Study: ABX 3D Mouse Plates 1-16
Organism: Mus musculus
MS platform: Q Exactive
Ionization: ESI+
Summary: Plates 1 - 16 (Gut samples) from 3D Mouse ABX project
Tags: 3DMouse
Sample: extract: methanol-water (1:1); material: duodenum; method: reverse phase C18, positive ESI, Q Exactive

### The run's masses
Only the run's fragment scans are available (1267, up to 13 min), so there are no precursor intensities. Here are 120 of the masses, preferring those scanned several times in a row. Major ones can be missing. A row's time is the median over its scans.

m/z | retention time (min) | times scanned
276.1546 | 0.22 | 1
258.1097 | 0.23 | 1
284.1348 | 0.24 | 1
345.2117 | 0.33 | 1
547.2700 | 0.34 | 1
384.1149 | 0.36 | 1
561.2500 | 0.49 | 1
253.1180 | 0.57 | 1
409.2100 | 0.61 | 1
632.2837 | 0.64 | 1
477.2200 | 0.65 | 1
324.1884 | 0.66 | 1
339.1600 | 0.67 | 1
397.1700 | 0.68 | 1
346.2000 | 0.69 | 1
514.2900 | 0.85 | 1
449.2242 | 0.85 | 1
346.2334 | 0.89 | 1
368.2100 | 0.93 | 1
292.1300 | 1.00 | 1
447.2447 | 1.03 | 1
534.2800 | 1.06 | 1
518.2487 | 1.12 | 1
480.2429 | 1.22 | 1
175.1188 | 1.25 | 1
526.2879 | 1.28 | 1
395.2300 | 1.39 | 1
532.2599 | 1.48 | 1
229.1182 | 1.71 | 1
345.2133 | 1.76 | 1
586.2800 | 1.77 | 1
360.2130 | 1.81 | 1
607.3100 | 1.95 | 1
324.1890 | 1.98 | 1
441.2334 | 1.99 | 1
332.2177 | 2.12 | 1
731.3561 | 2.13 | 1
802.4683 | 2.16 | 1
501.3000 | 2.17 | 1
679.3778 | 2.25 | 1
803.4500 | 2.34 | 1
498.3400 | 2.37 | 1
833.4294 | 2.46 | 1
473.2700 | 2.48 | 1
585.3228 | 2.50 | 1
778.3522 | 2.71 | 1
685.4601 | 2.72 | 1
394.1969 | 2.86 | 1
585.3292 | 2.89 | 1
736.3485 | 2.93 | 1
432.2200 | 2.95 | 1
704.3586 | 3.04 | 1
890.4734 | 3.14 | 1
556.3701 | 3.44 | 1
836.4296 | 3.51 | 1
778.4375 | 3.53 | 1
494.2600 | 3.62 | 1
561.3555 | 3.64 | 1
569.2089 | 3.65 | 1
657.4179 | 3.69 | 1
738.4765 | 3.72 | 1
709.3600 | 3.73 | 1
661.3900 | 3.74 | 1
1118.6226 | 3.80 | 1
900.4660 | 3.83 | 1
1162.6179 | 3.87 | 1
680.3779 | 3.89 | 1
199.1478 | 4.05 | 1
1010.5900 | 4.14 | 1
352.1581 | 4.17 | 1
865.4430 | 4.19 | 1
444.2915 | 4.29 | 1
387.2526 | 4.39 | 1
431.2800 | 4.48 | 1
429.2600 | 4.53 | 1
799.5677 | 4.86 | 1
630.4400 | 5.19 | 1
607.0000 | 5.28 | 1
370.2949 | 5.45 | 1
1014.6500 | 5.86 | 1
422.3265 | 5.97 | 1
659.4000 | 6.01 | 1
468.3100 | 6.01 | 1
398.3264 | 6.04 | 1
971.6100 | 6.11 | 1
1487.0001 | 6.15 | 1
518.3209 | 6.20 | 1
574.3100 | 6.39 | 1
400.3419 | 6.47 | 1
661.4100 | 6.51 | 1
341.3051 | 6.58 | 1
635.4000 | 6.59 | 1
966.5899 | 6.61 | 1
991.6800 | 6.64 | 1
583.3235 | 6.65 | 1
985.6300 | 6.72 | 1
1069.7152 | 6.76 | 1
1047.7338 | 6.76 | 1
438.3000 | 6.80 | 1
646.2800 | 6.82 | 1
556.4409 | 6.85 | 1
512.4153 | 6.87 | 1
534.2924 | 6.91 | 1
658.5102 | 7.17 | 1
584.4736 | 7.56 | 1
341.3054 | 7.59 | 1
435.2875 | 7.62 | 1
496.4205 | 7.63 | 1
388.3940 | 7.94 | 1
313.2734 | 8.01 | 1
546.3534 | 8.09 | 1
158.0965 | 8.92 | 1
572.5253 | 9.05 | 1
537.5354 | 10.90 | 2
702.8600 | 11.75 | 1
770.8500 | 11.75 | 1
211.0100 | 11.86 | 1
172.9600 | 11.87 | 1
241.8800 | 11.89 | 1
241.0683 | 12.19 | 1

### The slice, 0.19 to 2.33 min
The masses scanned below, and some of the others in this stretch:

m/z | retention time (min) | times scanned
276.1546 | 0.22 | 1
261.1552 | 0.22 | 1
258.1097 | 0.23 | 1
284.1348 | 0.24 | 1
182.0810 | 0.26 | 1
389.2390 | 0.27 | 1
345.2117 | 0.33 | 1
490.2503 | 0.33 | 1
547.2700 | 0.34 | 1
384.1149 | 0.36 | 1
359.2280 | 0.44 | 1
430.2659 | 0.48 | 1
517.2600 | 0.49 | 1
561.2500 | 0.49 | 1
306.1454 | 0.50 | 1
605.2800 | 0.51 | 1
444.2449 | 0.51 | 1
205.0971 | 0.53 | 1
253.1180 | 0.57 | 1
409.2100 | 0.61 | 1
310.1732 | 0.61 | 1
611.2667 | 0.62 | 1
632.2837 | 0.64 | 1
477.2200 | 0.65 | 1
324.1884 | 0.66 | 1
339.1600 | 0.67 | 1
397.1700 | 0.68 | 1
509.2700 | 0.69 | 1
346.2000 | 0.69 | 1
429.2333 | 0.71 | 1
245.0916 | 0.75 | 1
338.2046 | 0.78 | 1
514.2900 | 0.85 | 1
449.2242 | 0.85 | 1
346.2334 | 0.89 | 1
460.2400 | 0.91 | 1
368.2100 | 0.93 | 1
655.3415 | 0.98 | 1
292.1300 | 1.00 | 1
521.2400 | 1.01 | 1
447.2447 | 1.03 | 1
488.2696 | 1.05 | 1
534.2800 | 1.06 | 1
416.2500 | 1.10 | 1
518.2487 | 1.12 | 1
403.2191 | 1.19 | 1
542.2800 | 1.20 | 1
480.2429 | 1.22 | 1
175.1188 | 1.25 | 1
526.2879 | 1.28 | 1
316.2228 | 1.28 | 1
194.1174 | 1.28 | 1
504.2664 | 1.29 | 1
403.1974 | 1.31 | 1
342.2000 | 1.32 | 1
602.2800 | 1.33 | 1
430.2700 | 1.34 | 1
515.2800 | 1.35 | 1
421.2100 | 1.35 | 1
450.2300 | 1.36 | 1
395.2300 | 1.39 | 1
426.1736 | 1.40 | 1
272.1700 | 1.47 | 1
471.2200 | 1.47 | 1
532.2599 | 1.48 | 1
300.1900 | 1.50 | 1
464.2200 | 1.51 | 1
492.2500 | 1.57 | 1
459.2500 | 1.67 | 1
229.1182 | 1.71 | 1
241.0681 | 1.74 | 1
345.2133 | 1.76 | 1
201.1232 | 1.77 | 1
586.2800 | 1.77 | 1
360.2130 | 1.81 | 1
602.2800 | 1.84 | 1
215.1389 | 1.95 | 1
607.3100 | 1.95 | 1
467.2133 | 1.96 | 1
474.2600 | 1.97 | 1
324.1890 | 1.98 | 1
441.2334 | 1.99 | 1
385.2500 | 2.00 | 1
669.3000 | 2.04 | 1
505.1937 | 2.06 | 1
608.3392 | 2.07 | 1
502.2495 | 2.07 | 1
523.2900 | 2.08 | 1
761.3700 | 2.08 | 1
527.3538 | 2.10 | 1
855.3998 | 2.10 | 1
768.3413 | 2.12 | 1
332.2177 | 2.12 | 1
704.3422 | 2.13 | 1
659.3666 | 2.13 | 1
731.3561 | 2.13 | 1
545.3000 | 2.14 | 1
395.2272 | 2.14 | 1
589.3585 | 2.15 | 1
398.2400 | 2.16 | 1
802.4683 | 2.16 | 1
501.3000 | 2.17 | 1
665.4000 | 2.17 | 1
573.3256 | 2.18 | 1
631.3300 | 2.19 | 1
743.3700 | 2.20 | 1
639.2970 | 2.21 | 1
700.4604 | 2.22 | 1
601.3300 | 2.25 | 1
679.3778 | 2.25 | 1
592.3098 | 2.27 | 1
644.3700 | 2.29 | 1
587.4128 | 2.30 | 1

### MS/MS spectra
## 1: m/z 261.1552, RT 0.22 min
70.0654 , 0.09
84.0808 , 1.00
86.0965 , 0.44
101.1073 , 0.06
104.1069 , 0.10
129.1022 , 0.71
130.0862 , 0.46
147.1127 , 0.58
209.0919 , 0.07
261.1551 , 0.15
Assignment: Ion C10H21N4O4+, likely [M+H]+ of C10H20N4O4; structure open.
Structure candidates for C10H20N4O4 [M+H]+, most likely first:
Asparaginyl-Lysine, NCCCCC(NC(=O)C(N)CC(N)=O)C(=O)O: 0.26
glycylglycyllysine, NCCCCC(NC(=O)CNC(=O)CN)C(=O)O: 0.04
not listed: 0.70
Peaks:
70.0654 C4H8N+
84.0808 C5H10N+
86.0965 C5H12N+
101.1073 C5H13N2+
104.1069 C5H14NO+
130.0862 C6H12NO2+
147.1127 C6H15N2O2+
261.1551 C10H21N4O4+ precursor

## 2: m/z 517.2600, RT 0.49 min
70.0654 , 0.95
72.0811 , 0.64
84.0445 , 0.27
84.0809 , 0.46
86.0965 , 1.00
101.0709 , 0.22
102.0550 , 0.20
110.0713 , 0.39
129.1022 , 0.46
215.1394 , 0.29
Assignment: Tentative composition C21H37N6O9+. A better scan would help confirm this.
Peaks:
70.0654 C4H8N+
72.0811 C4H10N+
84.0445 C4H6NO+
84.0809 C5H10N+
86.0965 C5H12N+
101.0709 C4H9N2O+
102.0550 C4H8NO2+
110.0713 C5H8N3+
215.1394 C10H19N2O3+

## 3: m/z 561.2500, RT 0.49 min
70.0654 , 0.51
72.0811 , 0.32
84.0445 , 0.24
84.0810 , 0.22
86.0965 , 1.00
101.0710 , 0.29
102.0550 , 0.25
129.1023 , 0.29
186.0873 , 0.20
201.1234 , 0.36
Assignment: Ion C22H37N6O11+, likely [M+H]+ of C22H36N6O11; structure open. A better scan would help confirm this.
Structure candidates for C22H36N6O11 [M+H]+, most likely first:
CC(NC(=O)C(CCC(N)=O)NC(=O)C(CC(=O)O)NC(=O)C(N)CCC(=O)O)C(=O)NC(C(=O)O)C(C)C (in silico): 0.17
not listed: 0.83
Peaks:
70.0654 C4H8N+
72.0811 C4H10N+
84.0445 C4H6NO+
84.0810 C5H10N+
86.0965 C5H12N+
101.0710 C4H9N2O+
102.0550 C4H8NO2+
186.0873 C7H12N3O3+
201.1234 C9H17N2O3+

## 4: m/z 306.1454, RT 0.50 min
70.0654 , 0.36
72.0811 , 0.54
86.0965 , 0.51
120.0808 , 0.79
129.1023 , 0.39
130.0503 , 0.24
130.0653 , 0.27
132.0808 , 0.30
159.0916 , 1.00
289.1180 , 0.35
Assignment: Tentative composition C15H20N3O4+.
Peaks:
70.0654 C4H8N+
72.0811 C4H10N+
86.0965 C5H12N+
120.0808 C8H10N+
130.0503 C5H8NO3+
130.0653 C9H8N+
132.0808 C9H10N+
159.0916 C10H11N2+
289.1180 C15H17N2O4+ (NH3 lost)

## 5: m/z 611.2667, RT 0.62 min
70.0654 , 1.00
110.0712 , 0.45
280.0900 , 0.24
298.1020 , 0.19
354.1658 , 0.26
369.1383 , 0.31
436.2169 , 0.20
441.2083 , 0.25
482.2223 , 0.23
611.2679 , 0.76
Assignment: Ion C24H40N6NaO11+, likely [M+Na]+ of C24H40N6O11; structure open.
Peaks:
70.0654 C4H8N+
110.0712 C5H8N3+
280.0900 C10H15N3NaO5+
354.1658 C16H24N3O6+
482.2223 C19H33N5NaO8+
611.2679 C24H40N6NaO11+ precursor

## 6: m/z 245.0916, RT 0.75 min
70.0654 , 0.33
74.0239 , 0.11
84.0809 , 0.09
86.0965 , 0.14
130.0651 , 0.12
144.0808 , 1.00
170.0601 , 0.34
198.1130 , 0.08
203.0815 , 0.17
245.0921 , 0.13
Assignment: Ion formula C13H13N2O3+; adduct and structure open. Another ion of the same compound would help confirm this.
Peaks:
70.0654 C4H8N+
74.0239 C2H4NO2+
130.0651 C9H8N+
144.0808 C10H10N+
170.0601 C11H8NO+ (C2H5NO2 lost)
203.0815 C11H11N2O2+ (C2H2O lost)
245.0921 C13H13N2O3+ precursor

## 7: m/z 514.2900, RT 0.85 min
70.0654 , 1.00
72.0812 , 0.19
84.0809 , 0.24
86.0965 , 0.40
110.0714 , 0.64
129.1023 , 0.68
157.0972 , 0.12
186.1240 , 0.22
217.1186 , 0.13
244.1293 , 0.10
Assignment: By mass alone: 157.0972 C7H13N2O2+, 110.0714 C5H8N3+, 86.0965 C5H12N+, 84.0809 C5H10N+, 72.0812 C4H10N+, 70.0654 C4H8N+. Possible markers: 110.0714 (histidine immonium), 86.0965 (leucine or isoleucine immonium), 84.0809 (lysine or pipecolate immonium). Candidate ion formulas, none certain: C28H40N3O6+, score 0.11.

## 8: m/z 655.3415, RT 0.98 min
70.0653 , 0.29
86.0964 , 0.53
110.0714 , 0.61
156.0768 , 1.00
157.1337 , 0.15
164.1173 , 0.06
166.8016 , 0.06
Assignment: Tentative composition C28H47N8O10+.
Peaks:
70.0653 C4H8N+
86.0964 C5H12N+
110.0714 C5H8N3+
156.0768 C6H10N3O2+
157.1337 C8H17N2O+
164.1173 C9H14N3+

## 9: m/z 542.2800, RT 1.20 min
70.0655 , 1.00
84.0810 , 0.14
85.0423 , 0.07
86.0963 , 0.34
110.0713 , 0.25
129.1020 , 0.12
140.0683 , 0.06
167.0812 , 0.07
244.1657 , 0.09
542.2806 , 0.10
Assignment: Tentative composition C24H40N5O9+. Another ion of the same compound would help confirm this.
Peaks:
70.0655 C4H8N+
84.0810 C5H10N+
86.0963 C5H12N+
110.0713 C5H8N3+
167.0812 C8H11N2O2+
244.1657 C11H22N3O3+
542.2806 C24H40N5O9+ precursor

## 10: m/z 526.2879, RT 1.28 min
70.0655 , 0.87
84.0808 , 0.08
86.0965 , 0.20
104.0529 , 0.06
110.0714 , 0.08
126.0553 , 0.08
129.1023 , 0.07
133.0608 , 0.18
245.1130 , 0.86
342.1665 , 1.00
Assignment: [M+H]+ of C24H39N5O8; a weak lead is CCC(C)C(N)C(=O)NC(C)C(=O)N1CCCC1C(=O)N1CCCC1C(=O)NC(CCC(=O)O)C(=O)O or something close to it.
Structure candidates for C24H39N5O8 [M+H]+, most likely first:
CCC(C)C(N)C(=O)NC(C)C(=O)N1CCCC1C(=O)N1CCCC1C(=O)NC(CCC(=O)O)C(=O)O: 0.21
CC(C)CC(N)C(=O)NC(C)C(=O)N1CCCC1C(=O)N1CCCC1C(=O)NC(CCC(=O)O)C(=O)O (in silico): 0.03
not listed: 0.76
Peaks:
70.0655 C4H8N+
84.0808 C5H10N+
86.0965 C5H12N+
110.0714 C5H8N3+
126.0553 C6H8NO2+
133.0608 C4H9N2O3+
245.1130 C10H17N2O5+
342.1665 C15H24N3O6+

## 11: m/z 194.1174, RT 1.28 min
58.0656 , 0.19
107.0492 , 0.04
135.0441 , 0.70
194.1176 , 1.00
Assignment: Tentatively (4-carboxyphenyl)methyl-trimethylazanium, C[N+](C)(C)Cc1ccc(C(=O)O)cc1 (C11H16NO2, [M]+).
Structure candidates for C11H16NO2 [M]+, most likely first:
(4-carboxyphenyl)methyl-trimethylazanium, C[N+](C)(C)Cc1ccc(C(=O)O)cc1: 0.58
(3-carboxyphenyl)methyl-trimethylazanium, C[N+](C)(C)Cc1cccc(C(=O)O)c1: 0.06
not listed: 0.36
Peaks:
58.0656 C3H8N+
107.0492 C7H7O+ (C4H9NO lost)
135.0441 C8H7O2+ (C3H9N lost)
194.1176 C11H16NO2+ precursor

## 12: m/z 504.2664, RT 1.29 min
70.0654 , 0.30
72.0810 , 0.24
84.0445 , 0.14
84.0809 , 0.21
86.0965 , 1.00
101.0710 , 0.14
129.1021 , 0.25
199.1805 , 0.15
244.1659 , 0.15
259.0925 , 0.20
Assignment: Tentative composition C21H38N5O9+. Another ion of the same compound would help confirm this.
Peaks:
70.0654 C4H8N+
72.0810 C4H10N+
84.0445 C4H6NO+
84.0809 C5H10N+
86.0965 C5H12N+
101.0710 C4H9N2O+
199.1805 C11H23N2O+
244.1659 C11H22N3O3+
259.0925 C10H15N2O6+

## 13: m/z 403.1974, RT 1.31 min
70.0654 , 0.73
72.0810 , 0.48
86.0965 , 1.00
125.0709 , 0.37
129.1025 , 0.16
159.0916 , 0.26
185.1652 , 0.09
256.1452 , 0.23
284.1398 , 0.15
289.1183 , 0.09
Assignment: [M+H]+ of C20H26N4O5; probably CC(O)C(NC(=O)C(Cc1c[nH]c2ccccc12)NC(=O)C1CCCN1)C(=O)O or a near isomer.
Peaks:
70.0654 C4H8N+
72.0810 C4H10N+
86.0965 C5H12N+
125.0709 C6H9N2O+
159.0916 C10H11N2+
185.1652 C10H21N2O+
256.1452 C15H18N3O+
284.1398 C16H18N3O2+
289.1183 C15H17N2O4+

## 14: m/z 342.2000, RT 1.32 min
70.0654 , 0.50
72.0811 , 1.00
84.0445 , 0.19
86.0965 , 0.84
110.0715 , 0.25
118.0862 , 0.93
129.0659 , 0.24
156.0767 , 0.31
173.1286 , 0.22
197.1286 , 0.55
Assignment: Ion formula C16H28N3O5+; adduct and structure open.
Peaks:
70.0654 C4H8N+
72.0811 C4H10N+
84.0445 C4H6NO+
86.0965 C5H12N+
110.0715 C5H8N3+
118.0862 C5H12NO2+
129.0659 C5H9N2O2+
156.0767 C6H10N3O2+
173.1286 C8H17N2O2+
197.1286 C10H17N2O2+

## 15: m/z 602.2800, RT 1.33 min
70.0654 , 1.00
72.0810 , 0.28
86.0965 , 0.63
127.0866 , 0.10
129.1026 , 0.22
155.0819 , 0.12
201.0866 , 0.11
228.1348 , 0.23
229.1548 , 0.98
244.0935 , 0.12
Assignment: Tentative composition C24H40N7O11+. A better scan would help confirm this.
Peaks:
70.0654 C4H8N+
72.0810 C4H10N+
86.0965 C5H12N+
127.0866 C6H11N2O+
155.0819 C7H11N2O2+
201.0866 C8H13N2O4+
228.1348 C10H18N3O3+
229.1548 C11H21N2O3+

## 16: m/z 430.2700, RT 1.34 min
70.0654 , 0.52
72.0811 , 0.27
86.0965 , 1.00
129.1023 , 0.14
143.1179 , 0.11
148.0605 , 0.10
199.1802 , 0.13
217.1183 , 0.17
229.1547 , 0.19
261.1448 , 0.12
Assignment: Candidate ion formulas, none certain: C24H36N3O4+, score 0.63. If right, neutral C24H35N3O4, [M+H]+. Assuming C24H36N3O4+: assigned ions: 229.1547 C11H21N2O3+, 217.1183 C9H17N2O4+, 199.1802 C11H23N2O+, 148.0605 C5H10NO4+, 143.1179 C7H15N2O+, 86.0965 C5H12N+, 72.0811 C4H10N+, 70.0654 C4H8N+.

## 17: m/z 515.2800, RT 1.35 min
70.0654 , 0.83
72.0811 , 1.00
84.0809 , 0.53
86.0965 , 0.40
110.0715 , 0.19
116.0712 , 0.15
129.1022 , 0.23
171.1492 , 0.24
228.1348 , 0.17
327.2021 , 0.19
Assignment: By mass alone: 171.1492 C9H19N2O+, 116.0712 C5H10NO2+, 110.0715 C5H8N3+, 86.0965 C5H12N+, 84.0809 C5H10N+, 72.0811 C4H10N+, 70.0654 C4H8N+. Possible markers: 110.0715 (histidine immonium), 86.0965 (leucine or isoleucine immonium), 84.0809 (lysine or pipecolate immonium).

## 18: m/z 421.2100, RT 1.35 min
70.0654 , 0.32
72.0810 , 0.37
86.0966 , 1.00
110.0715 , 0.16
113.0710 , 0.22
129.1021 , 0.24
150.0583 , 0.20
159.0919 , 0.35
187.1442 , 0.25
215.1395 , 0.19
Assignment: Tentative composition C17H33N4O6S+.
Peaks:
70.0654 C4H8N+
72.0810 C4H10N+
86.0966 C5H12N+
110.0715 C5H8N3+
113.0710 C5H9N2O+
150.0583 C5H12NO2S+
159.0919 C10H11N2+
187.1442 C9H19N2O2+
215.1395 C10H19N2O3+

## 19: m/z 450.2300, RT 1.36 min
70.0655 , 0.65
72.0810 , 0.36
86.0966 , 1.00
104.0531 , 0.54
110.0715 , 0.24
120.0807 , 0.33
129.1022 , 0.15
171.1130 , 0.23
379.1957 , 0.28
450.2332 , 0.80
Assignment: Tentative composition C19H33N5NaO6+. Another ion of the same compound would help confirm this.
Peaks:
70.0655 C4H8N+
72.0810 C4H10N+
86.0966 C5H12N+
110.0715 C5H8N3+
120.0807 C8H10N+
171.1130 C8H15N2O2+
379.1957 C16H28N4NaO5+ (C3H5NO lost)
450.2332 C19H33N5NaO6+ precursor

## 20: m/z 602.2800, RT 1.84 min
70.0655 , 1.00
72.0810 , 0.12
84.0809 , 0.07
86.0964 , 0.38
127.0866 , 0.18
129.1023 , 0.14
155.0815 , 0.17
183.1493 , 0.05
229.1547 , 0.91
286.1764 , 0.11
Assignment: Ion C24H40N7O11+, likely [M+H]+ of C24H39N7O11; structure open.
Peaks:
70.0655 C4H8N+
72.0810 C4H10N+
84.0809 C5H10N+
86.0964 C5H12N+
127.0866 C6H11N2O+
155.0815 C7H11N2O2+
183.1493 C10H19N2O+
229.1547 C11H21N2O3+

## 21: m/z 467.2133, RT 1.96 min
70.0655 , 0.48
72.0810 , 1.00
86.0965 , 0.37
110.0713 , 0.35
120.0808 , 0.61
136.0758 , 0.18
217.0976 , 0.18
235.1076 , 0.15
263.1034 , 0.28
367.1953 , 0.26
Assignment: Ion C21H31N4O8+, likely [M+H]+ of C21H30N4O8; structure open.
Structure candidates for C21H30N4O8 [M+H]+, most likely first:
CC(C)C(NC(=O)C(CC(=O)O)NC(=O)C(N)Cc1ccccc1)C(=O)NC(CO)C(=O)O (in silico): 0.19
not listed: 0.81
Peaks:
70.0655 C4H8N+
72.0810 C4H10N+
86.0965 C5H12N+
110.0713 C5H8N3+
120.0808 C8H10N+
136.0758 C8H10NO+
217.0976 C12H13N2O2+
235.1076 C12H15N2O3+
263.1034 C13H15N2O4+

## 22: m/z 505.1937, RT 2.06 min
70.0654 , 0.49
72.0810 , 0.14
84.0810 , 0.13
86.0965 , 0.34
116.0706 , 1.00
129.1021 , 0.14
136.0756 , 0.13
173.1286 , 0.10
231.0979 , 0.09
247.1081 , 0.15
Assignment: Ion formula C23H29N4O9+; adduct and structure open.
Peaks:
70.0654 C4H8N+
72.0810 C4H10N+
84.0810 C5H10N+
86.0965 C5H12N+
116.0706 C5H10NO2+
136.0756 C8H10NO+
173.1286 C8H17N2O2+
231.0979 C9H15N2O5+
247.1081 C13H15N2O3+

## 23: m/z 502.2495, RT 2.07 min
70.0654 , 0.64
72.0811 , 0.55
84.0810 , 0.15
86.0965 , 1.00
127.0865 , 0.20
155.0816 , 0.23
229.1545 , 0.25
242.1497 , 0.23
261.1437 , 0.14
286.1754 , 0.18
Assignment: Ion C21H36N5O9+, likely [M+H]+ of C21H35N5O9; structure open. Class: Polypeptides.
Peaks:
70.0654 C4H8N+
72.0811 C4H10N+
84.0810 C5H10N+
86.0965 C5H12N+
127.0865 C6H11N2O+
155.0816 C7H11N2O2+
229.1545 C11H21N2O3+
242.1497 C11H20N3O3+
261.1437 C11H21N2O5+
286.1754 C13H24N3O4+

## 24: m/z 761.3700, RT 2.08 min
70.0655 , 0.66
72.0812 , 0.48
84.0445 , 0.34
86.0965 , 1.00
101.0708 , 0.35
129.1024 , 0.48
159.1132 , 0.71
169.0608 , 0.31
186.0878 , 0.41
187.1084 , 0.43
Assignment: By mass alone: 169.0608 C7H9N2O3+, 159.1132 C7H15N2O2+, 101.0708 C4H9N2O+, 86.0965 C5H12N+, 84.0445 C4H6NO+, 72.0812 C4H10N+, 70.0655 C4H8N+. Possible markers: 86.0965 (leucine or isoleucine immonium), 84.0445 (glutamate or glutamine fragment), 70.0655 (proline immonium).

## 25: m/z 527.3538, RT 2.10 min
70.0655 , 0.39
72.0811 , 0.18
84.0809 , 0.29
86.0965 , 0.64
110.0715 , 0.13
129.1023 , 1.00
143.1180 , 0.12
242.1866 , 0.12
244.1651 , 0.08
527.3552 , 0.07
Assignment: By mass alone: 143.1180 C7H15N2O+, 110.0715 C5H8N3+, 86.0965 C5H12N+, 84.0809 C5H10N+, 72.0811 C4H10N+, 70.0655 C4H8N+. Possible markers: 86.0965 (leucine or isoleucine immonium), 84.0809 (lysine or pipecolate immonium), 70.0655 (proline immonium).

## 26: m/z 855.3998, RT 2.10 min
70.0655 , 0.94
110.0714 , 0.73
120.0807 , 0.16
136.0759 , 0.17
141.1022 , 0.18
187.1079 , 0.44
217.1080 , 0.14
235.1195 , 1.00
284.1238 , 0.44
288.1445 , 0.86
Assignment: By mass alone: 141.1022 C7H13N2O+, 136.0759 C8H10NO+, 120.0807 C8H10N+, 110.0714 C5H8N3+, 70.0655 C4H8N+. Possible markers: 136.0759 (tyrosine immonium), 120.0807 (phenylalanine immonium), 110.0714 (histidine immonium).

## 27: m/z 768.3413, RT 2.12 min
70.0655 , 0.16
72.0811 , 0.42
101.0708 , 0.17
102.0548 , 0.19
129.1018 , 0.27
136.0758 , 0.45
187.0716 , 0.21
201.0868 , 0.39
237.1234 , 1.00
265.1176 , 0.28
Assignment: Ion C33H50N7O14+, likely [M+H]+ of C33H49N7O14; structure open. Class: Polypeptides.
Structure candidates for C33H49N7O14 [M+H]+, most likely first:
CC(NC(=O)C(CCC(=O)O)NC(=O)C(NC(=O)CNC(=O)C(CCC(=O)O)NC(=O)C(Cc1ccc(O)cc1)NC(=O)C(N)C(C)O)C(C)C)C(=O)O (in silico): 0.17
not listed: 0.83
Peaks:
70.0655 C4H8N+
72.0811 C4H10N+
101.0708 C4H9N2O+
102.0548 C4H8NO2+
136.0758 C8H10NO+
187.0716 C7H11N2O4+
201.0868 C8H13N2O4+
237.1234 C12H17N2O3+
265.1176 C13H17N2O4+

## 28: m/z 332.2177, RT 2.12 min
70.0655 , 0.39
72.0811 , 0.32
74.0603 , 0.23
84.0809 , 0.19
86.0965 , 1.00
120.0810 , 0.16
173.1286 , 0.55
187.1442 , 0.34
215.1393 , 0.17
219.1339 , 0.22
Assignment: Ion C15H30N3O5+, likely [M+H]+ of C15H29N3O5; structure open.
Structure candidates for C15H29N3O5 [M+H]+, most likely first:
Thr-Val-Leu, CC(C)CC(NC(=O)C(NC(=O)C(N)C(C)O)C(C)C)C(=O)O: 0.20
Thr-Val-Ile, CCC(C)C(NC(=O)C(NC(=O)C(N)C(C)O)C(C)C)C(=O)O: 0.14
not listed: 0.66
Peaks:
70.0655 C4H8N+
72.0811 C4H10N+
74.0603 C3H8NO+
84.0809 C5H10N+
86.0965 C5H12N+
120.0810 C8H10N+
173.1286 C8H17N2O2+
187.1442 C9H19N2O2+
215.1393 C10H19N2O3+
219.1339 C9H19N2O4+

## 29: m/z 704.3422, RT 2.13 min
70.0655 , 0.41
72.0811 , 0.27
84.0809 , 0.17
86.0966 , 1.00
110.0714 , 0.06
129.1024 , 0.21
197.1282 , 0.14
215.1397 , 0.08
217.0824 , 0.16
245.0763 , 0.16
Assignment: Ion formula C29H50N7O13+; adduct and structure open.
Peaks:
70.0655 C4H8N+
72.0811 C4H10N+
84.0809 C5H10N+
86.0966 C5H12N+
110.0714 C5H8N3+
197.1282 C10H17N2O2+
215.1397 C10H19N2O3+
245.0763 C9H13N2O6+

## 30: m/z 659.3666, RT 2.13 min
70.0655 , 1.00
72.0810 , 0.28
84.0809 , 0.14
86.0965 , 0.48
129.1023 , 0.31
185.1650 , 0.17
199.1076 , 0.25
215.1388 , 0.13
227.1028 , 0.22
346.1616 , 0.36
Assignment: By mass alone: 86.0965 C5H12N+, 84.0809 C5H10N+, 72.0810 C4H10N+, 70.0655 C4H8N+. Possible markers: 86.0965 (leucine or isoleucine immonium), 70.0655 (proline immonium). Candidate ion formulas, none certain: C32H56N2O10P+, score 0.31; C37H52N2NaO7+, score 0.09.

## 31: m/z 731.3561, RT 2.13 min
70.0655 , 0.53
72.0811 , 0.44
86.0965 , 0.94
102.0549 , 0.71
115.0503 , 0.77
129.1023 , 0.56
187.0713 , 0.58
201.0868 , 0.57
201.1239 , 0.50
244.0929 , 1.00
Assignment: Ion C30H51N8O13+, likely [M+H]+ of C30H50N8O13; structure open.
Peaks:
70.0655 C4H8N+
72.0811 C4H10N+
86.0965 C5H12N+
102.0549 C4H8NO2+
115.0503 C4H7N2O2+
187.0713 C7H11N2O4+
201.0868 C8H13N2O4+
201.1239 C9H17N2O3+
244.0929 C9H14N3O5+

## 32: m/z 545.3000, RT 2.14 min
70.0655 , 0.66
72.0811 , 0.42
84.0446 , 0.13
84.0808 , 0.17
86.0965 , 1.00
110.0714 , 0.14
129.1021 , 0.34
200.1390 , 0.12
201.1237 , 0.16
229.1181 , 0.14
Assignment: By mass alone: 110.0714 C5H8N3+, 86.0965 C5H12N+, 84.0808 C5H10N+, 84.0446 C4H6NO+, 72.0811 C4H10N+, 70.0655 C4H8N+. Possible markers: 86.0965 (leucine or isoleucine immonium), 84.0808 (lysine or pipecolate immonium), 70.0655 (proline immonium). Candidate ion formulas, none certain: C25H45N4O7S+, score 0.30.

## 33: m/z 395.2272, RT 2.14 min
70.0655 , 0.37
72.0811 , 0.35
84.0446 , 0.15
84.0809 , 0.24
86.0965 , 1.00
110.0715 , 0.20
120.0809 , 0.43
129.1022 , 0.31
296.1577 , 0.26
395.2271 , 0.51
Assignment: Tentative composition C17H32N4NaO5+. Another ion of the same compound would help confirm this.
Peaks:
70.0655 C4H8N+
72.0811 C4H10N+
84.0446 C4H6NO+
84.0809 C5H10N+
86.0965 C5H12N+
110.0715 C5H8N3+
120.0809 C8H10N+
296.1577 C12H23N3NaO4+ (C5H9NO lost)
395.2271 C17H32N4NaO5+ precursor

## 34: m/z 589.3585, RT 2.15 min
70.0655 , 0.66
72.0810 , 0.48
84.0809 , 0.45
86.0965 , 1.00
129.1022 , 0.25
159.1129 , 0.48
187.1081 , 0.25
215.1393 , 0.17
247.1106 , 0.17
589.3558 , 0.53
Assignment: By mass alone: 159.1129 C7H15N2O2+, 86.0965 C5H12N+, 84.0809 C5H10N+, 72.0810 C4H10N+, 70.0655 C4H8N+. Possible markers: 86.0965 (leucine or isoleucine immonium), 84.0809 (lysine or pipecolate immonium), 70.0655 (proline immonium). Candidate ion formulas, none certain: C31H49N4O7+, score 0.28.

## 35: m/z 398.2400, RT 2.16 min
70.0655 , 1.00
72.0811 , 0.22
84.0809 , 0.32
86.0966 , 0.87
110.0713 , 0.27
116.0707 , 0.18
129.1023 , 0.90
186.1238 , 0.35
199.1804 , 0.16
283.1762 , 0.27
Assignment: Ion C18H32N5O5+, likely [M+H]+ of C18H31N5O5; structure open.
Structure candidates for C18H31N5O5 [M+H]+, most likely first:
NCCCCC(NC(=O)CNC(=O)C1CCCN1)C(=O)N1CCCC1C(=O)O (in silico): 0.22
not listed: 0.78
Peaks:
70.0655 C4H8N+
72.0811 C4H10N+
84.0809 C5H10N+
86.0966 C5H12N+
110.0713 C5H8N3+
116.0707 C5H10NO2+
186.1238 C8H16N3O2+
199.1804 C11H23N2O+
283.1762 C13H23N4O3+

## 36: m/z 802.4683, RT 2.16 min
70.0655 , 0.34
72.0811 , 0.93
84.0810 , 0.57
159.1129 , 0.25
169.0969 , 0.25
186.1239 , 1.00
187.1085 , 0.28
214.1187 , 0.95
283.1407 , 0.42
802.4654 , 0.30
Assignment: By mass alone: 169.0969 C8H13N2O2+, 159.1129 C7H15N2O2+, 84.0810 C5H10N+, 72.0811 C4H10N+, 70.0655 C4H8N+. Possible markers: 84.0810 (lysine or pipecolate immonium), 70.0655 (proline immonium).

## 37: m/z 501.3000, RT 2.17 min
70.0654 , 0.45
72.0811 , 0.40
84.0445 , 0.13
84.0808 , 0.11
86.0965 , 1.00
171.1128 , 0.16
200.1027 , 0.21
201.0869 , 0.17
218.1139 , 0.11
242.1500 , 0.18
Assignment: By mass alone: 171.1128 C8H15N2O2+, 86.0965 C5H12N+, 84.0808 C5H10N+, 84.0445 C4H6NO+, 72.0811 C4H10N+, 70.0654 C4H8N+. Possible markers: 86.0965 (leucine or isoleucine immonium), 70.0654 (proline immonium).

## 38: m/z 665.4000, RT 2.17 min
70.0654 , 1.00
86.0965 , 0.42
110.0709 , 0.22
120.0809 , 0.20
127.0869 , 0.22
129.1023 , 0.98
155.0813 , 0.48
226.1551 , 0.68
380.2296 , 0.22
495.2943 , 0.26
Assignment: Tentative composition C31H53N8O8+.
Peaks:
70.0654 C4H8N+
86.0965 C5H12N+
110.0709 C5H8N3+
120.0809 C8H10N+
127.0869 C6H11N2O+
155.0813 C7H11N2O2+
226.1551 C11H20N3O2+
380.2296 C18H30N5O4+

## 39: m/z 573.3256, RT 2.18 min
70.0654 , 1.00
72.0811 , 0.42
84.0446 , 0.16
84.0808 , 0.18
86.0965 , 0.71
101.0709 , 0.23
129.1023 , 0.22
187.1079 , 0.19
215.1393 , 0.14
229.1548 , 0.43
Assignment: Tentative composition C25H45N6O9+. A better scan would help confirm this.
Peaks:
70.0654 C4H8N+
72.0811 C4H10N+
84.0446 C4H6NO+
84.0808 C5H10N+
86.0965 C5H12N+
101.0709 C4H9N2O+
187.1079 C8H15N2O3+
215.1393 C10H19N2O3+
229.1548 C11H21N2O3+

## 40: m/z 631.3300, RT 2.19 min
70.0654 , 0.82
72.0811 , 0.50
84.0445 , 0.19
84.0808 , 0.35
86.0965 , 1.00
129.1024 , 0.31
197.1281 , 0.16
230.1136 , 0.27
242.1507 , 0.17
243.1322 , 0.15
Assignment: Tentative composition C27H47N6O11+. A better scan would help confirm this.
Peaks:
70.0654 C4H8N+
72.0811 C4H10N+
84.0445 C4H6NO+
84.0808 C5H10N+
86.0965 C5H12N+
197.1281 C10H17N2O2+
230.1136 C9H16N3O4+
242.1507 C11H20N3O3+
243.1322 C9H17N5O3+•

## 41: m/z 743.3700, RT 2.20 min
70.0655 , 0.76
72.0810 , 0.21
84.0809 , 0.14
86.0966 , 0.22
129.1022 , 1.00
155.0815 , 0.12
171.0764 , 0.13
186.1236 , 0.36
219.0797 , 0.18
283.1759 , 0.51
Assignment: By mass alone: 171.0764 C7H11N2O3+, 155.0815 C7H11N2O2+, 86.0966 C5H12N+, 84.0809 C5H10N+, 72.0810 C4H10N+, 70.0655 C4H8N+. Possible markers: 86.0966 (leucine or isoleucine immonium), 70.0655 (proline immonium).

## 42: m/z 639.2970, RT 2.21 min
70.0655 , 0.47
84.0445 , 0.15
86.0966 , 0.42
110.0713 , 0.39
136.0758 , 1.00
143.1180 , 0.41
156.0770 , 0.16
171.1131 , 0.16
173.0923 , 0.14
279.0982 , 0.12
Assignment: Tentative composition C28H43N6O11+.
Peaks:
70.0655 C4H8N+
84.0445 C4H6NO+
86.0966 C5H12N+
110.0713 C5H8N3+
136.0758 C8H10NO+
143.1180 C7H15N2O+
156.0770 C6H10N3O2+
171.1131 C8H15N2O2+
173.0923 C7H13N2O3+

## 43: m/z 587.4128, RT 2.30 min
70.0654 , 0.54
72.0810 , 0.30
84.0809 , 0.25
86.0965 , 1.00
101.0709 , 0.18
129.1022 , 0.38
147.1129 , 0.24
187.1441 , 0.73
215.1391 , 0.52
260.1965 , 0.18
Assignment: Ion C28H55N6O7+, likely [M+H]+ of C28H54N6O7; structure open. Class: Carboxylic acids and derivatives.
Peaks:
70.0654 C4H8N+
72.0810 C4H10N+
84.0809 C5H10N+
86.0965 C5H12N+
101.0709 C4H9N2O+
147.1129 C6H15N2O2+
187.1441 C9H19N2O2+
215.1391 C10H19N2O3+
260.1965 C12H26N3O3+

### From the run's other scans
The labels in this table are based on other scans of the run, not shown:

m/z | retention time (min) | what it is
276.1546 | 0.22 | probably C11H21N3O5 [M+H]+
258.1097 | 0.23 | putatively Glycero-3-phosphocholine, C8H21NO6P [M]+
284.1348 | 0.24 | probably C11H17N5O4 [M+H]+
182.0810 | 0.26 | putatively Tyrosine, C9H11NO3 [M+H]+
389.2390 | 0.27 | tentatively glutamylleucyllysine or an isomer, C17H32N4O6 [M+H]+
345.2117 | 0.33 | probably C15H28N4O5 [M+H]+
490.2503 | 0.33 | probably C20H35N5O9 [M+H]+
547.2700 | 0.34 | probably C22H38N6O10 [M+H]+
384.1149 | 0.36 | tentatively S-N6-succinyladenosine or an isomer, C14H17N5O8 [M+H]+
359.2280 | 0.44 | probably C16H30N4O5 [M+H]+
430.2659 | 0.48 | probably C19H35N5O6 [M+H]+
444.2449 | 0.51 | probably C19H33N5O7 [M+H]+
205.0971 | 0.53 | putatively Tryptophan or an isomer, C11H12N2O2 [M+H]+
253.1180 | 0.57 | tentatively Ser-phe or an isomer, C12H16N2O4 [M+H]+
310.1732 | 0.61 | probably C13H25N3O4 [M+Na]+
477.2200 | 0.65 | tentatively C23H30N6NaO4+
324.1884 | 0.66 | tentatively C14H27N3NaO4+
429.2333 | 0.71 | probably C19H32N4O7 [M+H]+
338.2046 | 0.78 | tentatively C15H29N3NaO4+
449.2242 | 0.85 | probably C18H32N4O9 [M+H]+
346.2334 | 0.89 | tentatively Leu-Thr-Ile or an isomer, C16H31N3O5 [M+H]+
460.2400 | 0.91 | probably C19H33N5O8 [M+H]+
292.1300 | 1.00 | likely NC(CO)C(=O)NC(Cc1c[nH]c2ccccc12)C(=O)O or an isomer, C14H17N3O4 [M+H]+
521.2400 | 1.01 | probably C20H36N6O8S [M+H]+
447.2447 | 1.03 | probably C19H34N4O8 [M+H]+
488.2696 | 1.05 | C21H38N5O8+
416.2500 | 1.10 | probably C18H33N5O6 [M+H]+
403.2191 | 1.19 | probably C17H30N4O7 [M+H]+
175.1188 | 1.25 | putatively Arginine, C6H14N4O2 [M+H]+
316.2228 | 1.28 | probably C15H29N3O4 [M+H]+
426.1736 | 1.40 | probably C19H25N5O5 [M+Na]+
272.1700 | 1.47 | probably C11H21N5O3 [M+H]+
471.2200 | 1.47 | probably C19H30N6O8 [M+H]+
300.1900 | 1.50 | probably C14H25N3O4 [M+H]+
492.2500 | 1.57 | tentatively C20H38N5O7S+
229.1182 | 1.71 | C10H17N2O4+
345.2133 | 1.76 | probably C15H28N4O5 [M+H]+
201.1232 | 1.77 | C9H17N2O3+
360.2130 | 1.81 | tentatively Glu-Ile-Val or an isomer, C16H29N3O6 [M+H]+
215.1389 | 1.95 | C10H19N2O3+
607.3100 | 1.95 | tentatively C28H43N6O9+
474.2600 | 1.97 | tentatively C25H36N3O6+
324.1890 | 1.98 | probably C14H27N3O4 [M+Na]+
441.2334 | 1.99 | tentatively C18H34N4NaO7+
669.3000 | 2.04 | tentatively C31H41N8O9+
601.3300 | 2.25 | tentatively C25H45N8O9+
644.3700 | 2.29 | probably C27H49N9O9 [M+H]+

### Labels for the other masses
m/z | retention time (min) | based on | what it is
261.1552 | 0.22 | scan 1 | probably C10H20N4O4 [M+H]+
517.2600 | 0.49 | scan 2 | tentatively C21H37N6O9+
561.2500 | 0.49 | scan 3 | probably C22H36N6O11 [M+H]+
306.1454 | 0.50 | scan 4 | tentatively C15H20N3O4+
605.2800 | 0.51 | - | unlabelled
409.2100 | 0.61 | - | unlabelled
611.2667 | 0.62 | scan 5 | probably C24H40N6O11 [M+Na]+
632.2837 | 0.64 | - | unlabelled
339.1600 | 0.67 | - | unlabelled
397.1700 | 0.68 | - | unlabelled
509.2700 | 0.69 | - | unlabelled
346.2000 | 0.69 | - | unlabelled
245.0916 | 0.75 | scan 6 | probably C13H13N2O3+
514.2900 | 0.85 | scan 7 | unlabelled
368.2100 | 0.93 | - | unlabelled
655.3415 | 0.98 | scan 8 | tentatively C28H47N8O10+
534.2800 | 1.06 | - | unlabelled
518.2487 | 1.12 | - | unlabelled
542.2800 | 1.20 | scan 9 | tentatively C24H40N5O9+
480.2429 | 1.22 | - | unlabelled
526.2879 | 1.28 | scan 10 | tentatively CCC(C)C(N)C(=O)NC(C)C(=O)N1CCCC1C(=O)N1CCCC1C(=O)NC(CCC(=O)O)C(=O)O or an isomer, C24H39N5O8 [M+H]+
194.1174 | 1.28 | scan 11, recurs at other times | tentatively (4-carboxyphenyl)methyl-trimethylazanium, C11H16NO2 [M]+, usually a lab contaminant (perhaps background, or a peak's tail)
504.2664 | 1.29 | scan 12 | tentatively C21H38N5O9+
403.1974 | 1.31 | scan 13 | likely CC(O)C(NC(=O)C(Cc1c[nH]c2ccccc12)NC(=O)C1CCCN1)C(=O)O or an isomer, C20H26N4O5 [M+H]+
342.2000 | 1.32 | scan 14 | C16H28N3O5+
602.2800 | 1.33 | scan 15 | tentatively C24H40N7O11+
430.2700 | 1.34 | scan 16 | unlabelled
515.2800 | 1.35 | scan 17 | unlabelled
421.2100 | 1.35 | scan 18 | tentatively C17H33N4O6S+
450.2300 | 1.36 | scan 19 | tentatively C19H33N5NaO6+
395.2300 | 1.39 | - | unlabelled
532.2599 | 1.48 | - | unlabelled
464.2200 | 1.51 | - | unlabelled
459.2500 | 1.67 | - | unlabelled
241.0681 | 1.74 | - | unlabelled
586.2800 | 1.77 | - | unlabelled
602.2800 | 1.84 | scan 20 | probably C24H39N7O11 [M+H]+
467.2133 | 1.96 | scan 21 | probably C21H30N4O8 [M+H]+
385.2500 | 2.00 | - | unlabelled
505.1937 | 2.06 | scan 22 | C23H29N4O9+
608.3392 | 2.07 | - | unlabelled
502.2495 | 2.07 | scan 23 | probably C21H35N5O9 [M+H]+
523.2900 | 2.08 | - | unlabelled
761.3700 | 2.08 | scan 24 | unlabelled
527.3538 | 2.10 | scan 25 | unlabelled
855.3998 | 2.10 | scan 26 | unlabelled
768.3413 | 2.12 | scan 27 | probably C33H49N7O14 [M+H]+
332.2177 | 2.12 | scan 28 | probably C15H29N3O5 [M+H]+
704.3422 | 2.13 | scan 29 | C29H50N7O13+
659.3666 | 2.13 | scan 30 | unlabelled
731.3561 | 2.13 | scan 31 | probably C30H50N8O13 [M+H]+
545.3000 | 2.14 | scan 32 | unlabelled
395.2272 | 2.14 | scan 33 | tentatively C17H32N4NaO5+
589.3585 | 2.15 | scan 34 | unlabelled
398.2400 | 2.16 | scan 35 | probably C18H31N5O5 [M+H]+
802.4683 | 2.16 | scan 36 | unlabelled
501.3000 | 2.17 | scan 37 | unlabelled
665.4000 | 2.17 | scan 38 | tentatively C31H53N8O8+
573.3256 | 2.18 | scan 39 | tentatively C25H45N6O9+
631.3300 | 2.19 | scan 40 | tentatively C27H47N6O11+
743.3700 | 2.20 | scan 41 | unlabelled
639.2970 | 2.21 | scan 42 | tentatively C28H43N6O11+
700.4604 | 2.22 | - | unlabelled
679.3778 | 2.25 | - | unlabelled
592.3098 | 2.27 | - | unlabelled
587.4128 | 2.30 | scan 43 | probably C28H54N6O7 [M+H]+